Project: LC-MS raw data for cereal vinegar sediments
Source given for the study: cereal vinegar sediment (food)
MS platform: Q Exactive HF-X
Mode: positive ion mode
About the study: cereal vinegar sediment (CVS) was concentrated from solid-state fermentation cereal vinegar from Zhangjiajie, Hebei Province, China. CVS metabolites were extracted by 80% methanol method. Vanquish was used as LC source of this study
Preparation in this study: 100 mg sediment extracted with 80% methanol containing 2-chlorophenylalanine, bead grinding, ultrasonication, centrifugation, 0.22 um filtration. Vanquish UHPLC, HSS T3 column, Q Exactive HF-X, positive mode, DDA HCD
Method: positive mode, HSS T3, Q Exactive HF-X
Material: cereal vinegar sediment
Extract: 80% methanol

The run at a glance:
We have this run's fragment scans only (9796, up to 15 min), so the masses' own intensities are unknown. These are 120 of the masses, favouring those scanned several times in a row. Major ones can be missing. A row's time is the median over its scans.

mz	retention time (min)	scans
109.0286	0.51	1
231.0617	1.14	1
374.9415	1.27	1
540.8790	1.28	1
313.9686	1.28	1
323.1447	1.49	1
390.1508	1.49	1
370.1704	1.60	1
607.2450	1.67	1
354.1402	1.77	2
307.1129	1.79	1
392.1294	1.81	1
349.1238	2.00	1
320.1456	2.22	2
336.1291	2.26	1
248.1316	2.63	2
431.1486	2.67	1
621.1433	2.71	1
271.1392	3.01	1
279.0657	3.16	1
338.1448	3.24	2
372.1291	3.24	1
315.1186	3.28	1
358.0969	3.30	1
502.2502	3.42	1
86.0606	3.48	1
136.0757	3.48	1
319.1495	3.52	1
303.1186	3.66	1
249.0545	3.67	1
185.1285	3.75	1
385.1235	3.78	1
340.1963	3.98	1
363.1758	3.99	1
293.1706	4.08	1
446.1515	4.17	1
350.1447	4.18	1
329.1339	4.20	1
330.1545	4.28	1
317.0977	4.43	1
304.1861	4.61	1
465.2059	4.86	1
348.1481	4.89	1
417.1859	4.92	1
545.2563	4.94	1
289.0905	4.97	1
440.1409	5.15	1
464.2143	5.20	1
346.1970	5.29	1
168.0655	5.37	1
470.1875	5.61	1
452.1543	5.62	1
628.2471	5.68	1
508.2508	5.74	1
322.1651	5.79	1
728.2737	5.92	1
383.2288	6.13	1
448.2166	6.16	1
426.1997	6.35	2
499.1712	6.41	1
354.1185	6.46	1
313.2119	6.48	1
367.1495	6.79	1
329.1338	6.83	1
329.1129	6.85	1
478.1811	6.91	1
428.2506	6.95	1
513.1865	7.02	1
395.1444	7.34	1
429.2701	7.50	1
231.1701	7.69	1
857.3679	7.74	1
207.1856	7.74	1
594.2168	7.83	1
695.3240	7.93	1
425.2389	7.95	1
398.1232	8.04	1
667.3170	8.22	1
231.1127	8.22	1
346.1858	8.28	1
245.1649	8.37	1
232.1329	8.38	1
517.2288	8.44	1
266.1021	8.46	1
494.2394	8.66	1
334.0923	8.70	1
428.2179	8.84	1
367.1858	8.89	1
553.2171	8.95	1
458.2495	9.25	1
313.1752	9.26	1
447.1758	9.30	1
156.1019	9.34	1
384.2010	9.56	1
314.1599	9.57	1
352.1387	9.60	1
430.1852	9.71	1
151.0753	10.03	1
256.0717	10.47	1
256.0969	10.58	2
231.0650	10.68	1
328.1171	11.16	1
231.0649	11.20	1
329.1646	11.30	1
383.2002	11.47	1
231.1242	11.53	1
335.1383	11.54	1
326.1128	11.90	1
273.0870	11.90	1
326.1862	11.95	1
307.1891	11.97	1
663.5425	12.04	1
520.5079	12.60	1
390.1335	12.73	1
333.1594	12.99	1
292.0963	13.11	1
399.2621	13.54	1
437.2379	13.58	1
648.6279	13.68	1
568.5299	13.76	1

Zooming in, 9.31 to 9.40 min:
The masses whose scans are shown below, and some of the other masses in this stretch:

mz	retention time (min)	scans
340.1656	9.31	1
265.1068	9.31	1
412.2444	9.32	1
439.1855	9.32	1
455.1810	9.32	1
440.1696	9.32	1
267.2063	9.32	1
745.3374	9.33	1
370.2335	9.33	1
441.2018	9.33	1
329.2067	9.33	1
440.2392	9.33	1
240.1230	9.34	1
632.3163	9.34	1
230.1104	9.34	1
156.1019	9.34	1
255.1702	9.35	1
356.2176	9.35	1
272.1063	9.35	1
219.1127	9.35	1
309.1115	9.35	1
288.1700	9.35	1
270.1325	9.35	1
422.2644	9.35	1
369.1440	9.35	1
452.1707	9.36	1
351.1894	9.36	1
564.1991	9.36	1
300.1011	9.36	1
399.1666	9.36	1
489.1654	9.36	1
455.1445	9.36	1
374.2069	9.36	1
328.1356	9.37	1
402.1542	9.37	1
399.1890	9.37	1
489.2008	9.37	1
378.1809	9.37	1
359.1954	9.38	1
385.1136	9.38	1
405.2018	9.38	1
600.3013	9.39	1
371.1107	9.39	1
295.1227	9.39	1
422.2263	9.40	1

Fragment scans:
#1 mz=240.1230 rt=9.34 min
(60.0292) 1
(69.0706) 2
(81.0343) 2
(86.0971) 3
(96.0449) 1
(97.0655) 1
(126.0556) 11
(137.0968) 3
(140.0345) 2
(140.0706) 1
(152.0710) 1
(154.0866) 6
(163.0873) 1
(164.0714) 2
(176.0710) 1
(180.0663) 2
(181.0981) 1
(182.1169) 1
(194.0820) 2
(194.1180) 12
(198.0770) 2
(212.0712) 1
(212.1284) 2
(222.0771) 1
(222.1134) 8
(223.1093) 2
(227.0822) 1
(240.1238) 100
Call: Likely formula C12H17NO4 ([M+H]+, ion C12H18NO4+). Confidence 0.91.
Annotated peaks:
  240.1238 precursor
  222.1134 C12H16NO3+
  212.1284 C11H18NO3+
  198.0770 C9H12NO4+
  194.1180 C11H16NO2+
  194.0820 C10H12NO3+
  180.0663 C9H10NO3+
  176.0710 C10H10NO2+
  164.0714 C9H10NO2+
  154.0866 C8H12NO2+
  152.0710 C8H10NO2+
  140.0706 C7H10NO2+
  140.0345 C6H6NO3+
  137.0968 C9H13O+
  126.0556 C6H8NO2+
  97.0655 C6H9O+
  96.0449 C5H6NO+
  86.0971 C5H12N+
  81.0343 C5H5O+
  69.0706 C5H9+

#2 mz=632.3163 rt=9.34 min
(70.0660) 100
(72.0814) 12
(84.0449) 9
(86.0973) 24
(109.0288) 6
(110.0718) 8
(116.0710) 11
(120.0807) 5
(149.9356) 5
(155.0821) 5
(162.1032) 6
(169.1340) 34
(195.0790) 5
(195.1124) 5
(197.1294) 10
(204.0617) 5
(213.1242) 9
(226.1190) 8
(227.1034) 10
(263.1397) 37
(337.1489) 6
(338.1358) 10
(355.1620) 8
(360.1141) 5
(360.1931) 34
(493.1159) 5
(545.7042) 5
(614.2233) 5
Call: Low-mass fragments fit 169.1340 C9H17N2O+, 162.1032 C9H12N3+, 116.0710 C5H10NO2+, 110.0718 C5H8N3+, 109.0288 C6H5O2+, 86.0973 C5H12N+, 84.0449 C4H6NO+, 72.0814 C4H10N+, 70.0660 C4H8N+. No confident formula. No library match.

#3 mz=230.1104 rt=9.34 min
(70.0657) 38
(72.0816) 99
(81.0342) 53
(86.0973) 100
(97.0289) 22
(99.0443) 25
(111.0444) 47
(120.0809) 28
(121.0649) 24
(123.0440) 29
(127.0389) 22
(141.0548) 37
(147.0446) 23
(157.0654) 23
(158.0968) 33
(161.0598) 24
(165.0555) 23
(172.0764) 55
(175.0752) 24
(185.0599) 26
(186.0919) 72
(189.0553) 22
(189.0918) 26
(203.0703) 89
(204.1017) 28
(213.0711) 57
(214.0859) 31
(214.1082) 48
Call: Low-mass fragments fit 72.0816 C4H10N+, 70.0657 C4H8N+. No confident formula. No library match.

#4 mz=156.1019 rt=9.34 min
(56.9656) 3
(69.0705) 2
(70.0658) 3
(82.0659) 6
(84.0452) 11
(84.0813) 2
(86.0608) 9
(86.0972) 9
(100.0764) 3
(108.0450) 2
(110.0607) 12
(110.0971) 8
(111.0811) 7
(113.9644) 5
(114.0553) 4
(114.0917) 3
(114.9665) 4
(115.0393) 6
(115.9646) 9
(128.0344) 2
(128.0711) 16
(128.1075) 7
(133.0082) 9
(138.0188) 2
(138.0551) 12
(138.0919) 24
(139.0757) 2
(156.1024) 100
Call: Composition C8H14NO2+; not identified further. Confidence 0.99.
Annotated peaks:
  156.1024 precursor
  139.0757 C8H11O2+
  138.0919 C8H12NO+
  128.1075 C7H14NO+
  128.0711 C6H10NO2+
  114.0917 C6H12NO+
  114.0553 C5H8NO2+
  111.0811 C7H11O+
  110.0971 C7H12N+
  110.0607 C6H8NO+
  108.0450 C6H6NO+
  100.0764 C5H10NO+
  86.0972 C5H12N+
  86.0608 C4H8NO+
  84.0813 C5H10N+
  84.0452 C4H6NO+
  82.0659 C5H8N+
  70.0658 C4H8N+
  69.0705 C5H9+

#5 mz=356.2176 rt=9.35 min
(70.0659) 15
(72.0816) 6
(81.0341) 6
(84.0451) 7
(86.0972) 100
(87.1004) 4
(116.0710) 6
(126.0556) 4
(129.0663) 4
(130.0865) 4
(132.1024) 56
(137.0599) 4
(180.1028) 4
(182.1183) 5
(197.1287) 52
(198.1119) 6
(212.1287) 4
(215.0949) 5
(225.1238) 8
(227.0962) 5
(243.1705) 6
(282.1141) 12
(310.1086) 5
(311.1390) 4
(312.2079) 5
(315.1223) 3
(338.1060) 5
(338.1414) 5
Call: Composition C17H30N3O5+; not identified further. Confidence 1.00.
Annotated peaks:
  243.1705 C12H23N2O3+
  225.1238 C11H17N2O3+
  197.1287 C10H17N2O2+
  182.1183 C10H16NO2+
  180.1028 C10H14NO2+
  137.0599 C8H9O2+
  132.1024 C6H14NO2+
  116.0710 C5H10NO2+
  86.0972 C5H12N+
  84.0451 C4H6NO+
  81.0341 C5H5O+
  72.0816 C4H10N+
  70.0659 C4H8N+

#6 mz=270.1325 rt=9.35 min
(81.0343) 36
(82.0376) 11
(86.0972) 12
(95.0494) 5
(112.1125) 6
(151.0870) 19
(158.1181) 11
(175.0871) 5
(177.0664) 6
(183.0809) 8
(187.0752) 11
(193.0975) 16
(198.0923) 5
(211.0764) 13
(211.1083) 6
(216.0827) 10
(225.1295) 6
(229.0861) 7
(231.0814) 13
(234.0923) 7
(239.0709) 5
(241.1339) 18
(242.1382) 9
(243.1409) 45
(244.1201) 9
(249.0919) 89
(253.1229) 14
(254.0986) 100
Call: Ion formula probably C13H20NO5+. A better scan would help confirm this. Some main peaks are unassigned, so the spectrum may be mixed.

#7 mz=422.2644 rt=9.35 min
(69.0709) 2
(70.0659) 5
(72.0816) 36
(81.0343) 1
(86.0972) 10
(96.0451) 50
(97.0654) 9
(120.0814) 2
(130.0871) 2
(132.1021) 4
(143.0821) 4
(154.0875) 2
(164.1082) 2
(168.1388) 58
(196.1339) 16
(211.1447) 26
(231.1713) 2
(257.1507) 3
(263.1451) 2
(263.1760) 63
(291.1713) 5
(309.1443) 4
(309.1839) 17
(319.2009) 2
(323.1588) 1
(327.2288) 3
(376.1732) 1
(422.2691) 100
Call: Ion formula probably C22H36N3O5+. Confidence 0.64.
Annotated peaks:
  422.2691 precursor
  327.2288 C17H31N2O4+
  309.1839 C19H23N3O+•
  291.1713 C16H23N2O3+
  263.1760 C15H23N2O2+
  257.1507 C12H21N2O4+
  211.1447 C11H19N2O2+
  196.1339 C11H18NO2+
  168.1388 C10H18NO+
  143.0821 C6H11N2O2+
  132.1021 C6H14NO2+
  97.0654 C6H9O+
  96.0451 C5H6NO+
  86.0972 C5H12N+
  72.0816 C4H10N+
  70.0659 C4H8N+

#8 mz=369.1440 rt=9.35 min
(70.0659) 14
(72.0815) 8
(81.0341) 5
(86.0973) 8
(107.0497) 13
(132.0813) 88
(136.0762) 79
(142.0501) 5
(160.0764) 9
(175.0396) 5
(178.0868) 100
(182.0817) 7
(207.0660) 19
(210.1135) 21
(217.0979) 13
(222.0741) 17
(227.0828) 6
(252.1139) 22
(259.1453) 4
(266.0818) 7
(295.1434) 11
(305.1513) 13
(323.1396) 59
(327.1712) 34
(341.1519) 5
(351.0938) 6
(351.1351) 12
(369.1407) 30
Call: Likely formula C20H20N2O5 ([M+H]+, ion C20H21N2O5+). Confidence 0.87. Likely class: Carboxylic acids and derivatives.
Annotated peaks:
  351.1351 C20H19N2O4+
  341.1519 C19H21N2O4+
  323.1396 C19H19N2O3+
  266.0818 C16H12NO3+
  227.0828 C13H11N2O2+
  217.0979 C12H13N2O2+
  210.1135 C11H16NO3+
  207.0660 C11H11O4+
  182.0817 C9H12NO3+
  178.0868 C10H12NO2+
  175.0396 C10H7O3+
  160.0764 C10H10NO+
  142.0501 C6H8NO3+
  136.0762 C8H10NO+
  132.0813 C9H10N+
  107.0497 C7H7O+
  86.0973 C5H12N+
  81.0341 C5H5O+
  72.0815 C4H10N+
  70.0659 C4H8N+

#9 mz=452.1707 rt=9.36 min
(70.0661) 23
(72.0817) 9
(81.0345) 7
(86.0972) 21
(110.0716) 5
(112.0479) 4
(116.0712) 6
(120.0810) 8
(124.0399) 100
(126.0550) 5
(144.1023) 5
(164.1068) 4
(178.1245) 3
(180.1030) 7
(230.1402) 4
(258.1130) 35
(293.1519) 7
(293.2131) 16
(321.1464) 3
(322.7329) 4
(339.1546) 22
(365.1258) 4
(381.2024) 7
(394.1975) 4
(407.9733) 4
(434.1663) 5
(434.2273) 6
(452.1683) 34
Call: Low-mass fragments fit 124.0399 C6H6NO2+, 120.0810 C8H10N+, 116.0712 C5H10NO2+, 86.0972 C5H12N+, 81.0345 C5H5O+, 72.0817 C4H10N+, 70.0661 C4H8N+. No confident formula. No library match.

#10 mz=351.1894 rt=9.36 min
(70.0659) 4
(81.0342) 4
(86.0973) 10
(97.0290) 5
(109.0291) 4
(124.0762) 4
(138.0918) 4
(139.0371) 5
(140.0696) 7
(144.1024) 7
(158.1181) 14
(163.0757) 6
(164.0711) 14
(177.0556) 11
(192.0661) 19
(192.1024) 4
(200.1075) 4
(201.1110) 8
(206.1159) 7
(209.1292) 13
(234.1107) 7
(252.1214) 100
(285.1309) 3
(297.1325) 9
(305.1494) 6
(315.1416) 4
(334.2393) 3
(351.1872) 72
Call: Low-mass fragments fit 158.1181 C8H16NO2+, 144.1024 C7H14NO2+, 86.0973 C5H12N+. No confident formula. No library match.

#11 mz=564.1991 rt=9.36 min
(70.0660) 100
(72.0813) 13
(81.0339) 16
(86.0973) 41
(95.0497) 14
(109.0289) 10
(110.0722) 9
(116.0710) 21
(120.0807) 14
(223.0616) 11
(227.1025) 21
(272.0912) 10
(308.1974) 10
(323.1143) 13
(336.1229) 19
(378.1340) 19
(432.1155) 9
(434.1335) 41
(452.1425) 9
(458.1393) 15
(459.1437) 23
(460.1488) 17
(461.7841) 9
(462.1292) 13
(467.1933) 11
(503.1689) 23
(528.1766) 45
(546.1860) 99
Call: Low-mass fragments fit 116.0710 C5H10NO2+, 109.0289 C6H5O2+, 95.0497 C6H7O+, 86.0973 C5H12N+, 81.0339 C5H5O+, 72.0813 C4H10N+, 70.0660 C4H8N+. No confident formula. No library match.

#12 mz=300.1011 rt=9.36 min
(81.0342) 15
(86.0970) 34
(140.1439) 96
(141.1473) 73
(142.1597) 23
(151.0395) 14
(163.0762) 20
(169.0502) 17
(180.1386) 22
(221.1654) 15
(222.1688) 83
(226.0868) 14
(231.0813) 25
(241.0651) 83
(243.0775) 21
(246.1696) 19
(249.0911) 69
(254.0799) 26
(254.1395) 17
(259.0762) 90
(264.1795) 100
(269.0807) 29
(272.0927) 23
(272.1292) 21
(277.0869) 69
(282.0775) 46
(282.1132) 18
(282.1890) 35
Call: Low-mass fragments fit 140.1439 C9H18N+, 86.0970 C5H12N+, 81.0342 C5H5O+. No confident formula. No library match.

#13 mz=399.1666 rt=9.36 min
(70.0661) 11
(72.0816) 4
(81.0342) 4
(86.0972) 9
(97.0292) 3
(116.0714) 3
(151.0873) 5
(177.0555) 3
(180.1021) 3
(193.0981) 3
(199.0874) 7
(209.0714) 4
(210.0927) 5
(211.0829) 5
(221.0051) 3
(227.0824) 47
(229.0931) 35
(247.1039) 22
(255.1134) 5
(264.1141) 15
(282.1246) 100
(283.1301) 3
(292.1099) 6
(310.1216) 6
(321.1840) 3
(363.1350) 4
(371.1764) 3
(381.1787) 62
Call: Likely formula C20H22N4O5 ([M+H]+, ion C20H23N4O5+). Confidence 0.76.
Annotated peaks:
  292.1099 C17H14N3O2+
  282.1246 C16H16N3O2+
  264.1141 C16H14N3O+
  255.1134 C15H15N2O2+
  247.1039 C8H15N4O5+
  227.0824 C13H11N2O2+
  211.0829 C8H11N4O3+
  210.0927 C14H12NO+
  199.0874 C12H11N2O+
  151.0873 C8H11N2O+
  86.0972 C5H12N+
  72.0816 C4H10N+
  70.0661 C4H8N+

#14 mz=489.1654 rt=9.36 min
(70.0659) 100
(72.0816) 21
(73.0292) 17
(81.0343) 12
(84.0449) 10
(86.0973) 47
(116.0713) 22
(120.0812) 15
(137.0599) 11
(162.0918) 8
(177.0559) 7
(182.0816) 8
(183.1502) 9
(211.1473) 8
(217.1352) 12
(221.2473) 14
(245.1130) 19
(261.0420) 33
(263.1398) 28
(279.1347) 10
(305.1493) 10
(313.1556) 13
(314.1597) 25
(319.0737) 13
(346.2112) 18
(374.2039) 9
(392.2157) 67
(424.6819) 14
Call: Low-mass fragments fit 120.0812 C8H10N+, 116.0713 C5H10NO2+, 86.0973 C5H12N+, 84.0449 C4H6NO+, 81.0343 C5H5O+, 73.0292 C3H5O2+, 72.0816 C4H10N+, 70.0659 C4H8N+. No confident formula. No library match.

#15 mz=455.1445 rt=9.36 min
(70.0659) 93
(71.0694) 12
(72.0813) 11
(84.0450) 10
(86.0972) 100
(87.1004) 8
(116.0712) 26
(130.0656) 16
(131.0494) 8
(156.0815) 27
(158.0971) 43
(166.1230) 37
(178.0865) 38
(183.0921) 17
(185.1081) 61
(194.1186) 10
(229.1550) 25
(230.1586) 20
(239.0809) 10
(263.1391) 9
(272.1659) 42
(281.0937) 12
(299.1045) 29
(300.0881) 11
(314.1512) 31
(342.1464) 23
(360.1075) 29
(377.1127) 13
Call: Candidate ion formulas, none certain: C23H23N2O8+ 0.62. If right, neutral C23H22N2O8, [M+H]+. Assuming C23H23N2O8+: peaks explained: 300.0881 C16H14NO5+, 299.1045 C16H15N2O4+, 281.0937 C16H13N2O3+, 194.1186 C11H16NO2+, 185.1081 C12H13N2+, 183.0921 C12H11N2+, 178.0865 C10H12NO2+, 166.1230 C10H16NO+, 158.0971 C11H12N+, 156.0815 C11H10N+, 131.0494 C9H7O+, 130.0656 C9H8N+, 116.0712 C5H10NO2+, 86.0972 C5H12N+, 84.0450 C4H6NO+, 72.0813 C4H10N+, 70.0659 C4H8N+. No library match.

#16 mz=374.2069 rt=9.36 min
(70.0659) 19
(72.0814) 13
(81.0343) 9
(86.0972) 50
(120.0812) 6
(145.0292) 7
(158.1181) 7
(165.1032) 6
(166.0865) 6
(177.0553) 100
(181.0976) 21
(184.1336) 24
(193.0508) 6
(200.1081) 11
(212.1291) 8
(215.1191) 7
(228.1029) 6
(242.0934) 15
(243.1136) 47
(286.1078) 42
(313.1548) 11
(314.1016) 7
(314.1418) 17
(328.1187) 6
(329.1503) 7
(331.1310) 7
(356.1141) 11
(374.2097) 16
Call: Candidate ion formulas, none certain: C20H28N3O4+ 0.63. If right, neutral C20H27N3O4, [M+H]+. Assuming C20H28N3O4+: fragment formulas: 329.1503 C18H21N2O4+, 313.1548 C18H21N2O3+, 286.1078 C16H16NO4+, 243.1136 C14H15N2O2+, 242.0934 C13H12N3O2+, 228.1029 C14H14NO2+, 215.1191 C13H15N2O+, 212.1291 C11H18NO3+, 200.1081 C13H14NO+, 193.0508 C10H9O4+, 184.1336 C10H18NO2+, 181.0976 C9H13N2O2+, 177.0553 C10H9O3+, 166.0865 C9H12NO2+, 165.1032 C9H13N2O+, 158.1181 C8H16NO2+, 145.0292 C9H5O2+, 120.0812 C8H10N+, 86.0972 C5H12N+, 81.0343 C5H5O+, 72.0814 C4H10N+, 70.0659 C4H8N+. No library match.

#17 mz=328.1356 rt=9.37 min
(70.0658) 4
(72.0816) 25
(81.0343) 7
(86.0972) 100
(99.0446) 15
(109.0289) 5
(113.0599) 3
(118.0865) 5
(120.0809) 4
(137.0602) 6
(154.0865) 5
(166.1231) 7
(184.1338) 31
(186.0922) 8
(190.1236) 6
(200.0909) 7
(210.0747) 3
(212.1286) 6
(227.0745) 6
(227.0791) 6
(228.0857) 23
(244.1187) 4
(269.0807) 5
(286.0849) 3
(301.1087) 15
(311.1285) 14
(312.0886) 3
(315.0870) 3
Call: Low-mass fragments fit 166.1231 C10H16NO+, 99.0446 C5H7O2+, 86.0972 C5H12N+, 81.0343 C5H5O+, 72.0816 C4H10N+. Candidate ion formulas, none certain: C19H22NO2S+ 0.09. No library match.

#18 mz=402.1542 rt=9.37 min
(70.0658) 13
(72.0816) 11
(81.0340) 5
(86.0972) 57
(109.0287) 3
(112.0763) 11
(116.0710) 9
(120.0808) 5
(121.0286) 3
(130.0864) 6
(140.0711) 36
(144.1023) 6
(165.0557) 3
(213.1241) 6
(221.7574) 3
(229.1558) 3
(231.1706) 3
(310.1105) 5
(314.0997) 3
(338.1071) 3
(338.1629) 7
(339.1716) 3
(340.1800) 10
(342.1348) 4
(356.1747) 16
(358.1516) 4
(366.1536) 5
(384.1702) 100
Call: Low-mass fragments fit 144.1023 C7H14NO2+, 140.0711 C7H10NO2+, 116.0710 C5H10NO2+, 112.0763 C6H10NO+, 86.0972 C5H12N+, 72.0816 C4H10N+, 70.0658 C4H8N+. No confident formula. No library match.

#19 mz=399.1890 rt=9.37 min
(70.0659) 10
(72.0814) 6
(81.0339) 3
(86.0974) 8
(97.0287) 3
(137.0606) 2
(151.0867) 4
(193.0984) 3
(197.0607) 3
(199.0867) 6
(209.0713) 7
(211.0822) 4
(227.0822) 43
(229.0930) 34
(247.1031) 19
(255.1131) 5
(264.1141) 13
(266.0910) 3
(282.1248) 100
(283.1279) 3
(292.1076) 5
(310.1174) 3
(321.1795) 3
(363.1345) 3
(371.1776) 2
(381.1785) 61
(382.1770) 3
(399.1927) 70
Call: Low-mass fragments fit 86.0974 C5H12N+, 72.0814 C4H10N+, 70.0659 C4H8N+. No confident formula. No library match.

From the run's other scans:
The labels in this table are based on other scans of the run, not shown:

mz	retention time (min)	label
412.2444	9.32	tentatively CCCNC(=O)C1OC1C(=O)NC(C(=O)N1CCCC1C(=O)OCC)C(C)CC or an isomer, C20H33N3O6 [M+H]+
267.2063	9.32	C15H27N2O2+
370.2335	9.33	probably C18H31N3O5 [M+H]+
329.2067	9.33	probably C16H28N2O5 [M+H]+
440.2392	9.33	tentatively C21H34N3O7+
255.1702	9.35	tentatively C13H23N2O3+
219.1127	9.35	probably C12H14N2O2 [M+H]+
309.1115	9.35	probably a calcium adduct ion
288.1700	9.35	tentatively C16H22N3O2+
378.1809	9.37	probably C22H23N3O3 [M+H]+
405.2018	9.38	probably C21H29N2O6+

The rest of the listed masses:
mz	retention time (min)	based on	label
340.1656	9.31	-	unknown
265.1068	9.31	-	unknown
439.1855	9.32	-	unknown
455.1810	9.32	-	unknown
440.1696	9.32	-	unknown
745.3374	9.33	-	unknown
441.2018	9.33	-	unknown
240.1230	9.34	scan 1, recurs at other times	probably C12H17NO4 [M+H]+ (perhaps background, or a peak's tail)
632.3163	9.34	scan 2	unknown
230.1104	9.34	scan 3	unknown
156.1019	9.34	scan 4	C8H14NO2+
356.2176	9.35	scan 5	C17H30N3O5+
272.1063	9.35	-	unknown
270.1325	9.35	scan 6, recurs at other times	tentatively C13H20NO5+ (the spectrum may be mixed) (perhaps background, or a peak's tail)
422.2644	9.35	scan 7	tentatively C22H36N3O5+
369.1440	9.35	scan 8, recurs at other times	probably C20H20N2O5 [M+H]+ (perhaps background, or a peak's tail)
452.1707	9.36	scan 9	unknown
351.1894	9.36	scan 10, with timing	probably [M+Na]+ of the molecule that gives 329.2067 (C16H28N2O5)
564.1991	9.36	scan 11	unknown
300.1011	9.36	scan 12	unknown
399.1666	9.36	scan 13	probably C20H22N4O5 [M+H]+
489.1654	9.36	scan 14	unknown
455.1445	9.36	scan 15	unknown
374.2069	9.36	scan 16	unknown
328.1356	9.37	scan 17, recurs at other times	unknown (perhaps background, or a peak's tail)
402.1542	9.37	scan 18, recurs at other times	unknown (perhaps background, or a peak's tail)
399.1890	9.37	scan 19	unknown
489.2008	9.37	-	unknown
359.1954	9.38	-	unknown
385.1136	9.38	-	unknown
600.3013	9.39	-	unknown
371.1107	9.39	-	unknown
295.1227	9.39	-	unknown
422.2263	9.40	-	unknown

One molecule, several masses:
- At 9.33 min, 2 masses probably come from one molecule, C16H28N2O5: 329.2067 [M+H]+ and 351.1894 [M+Na]+.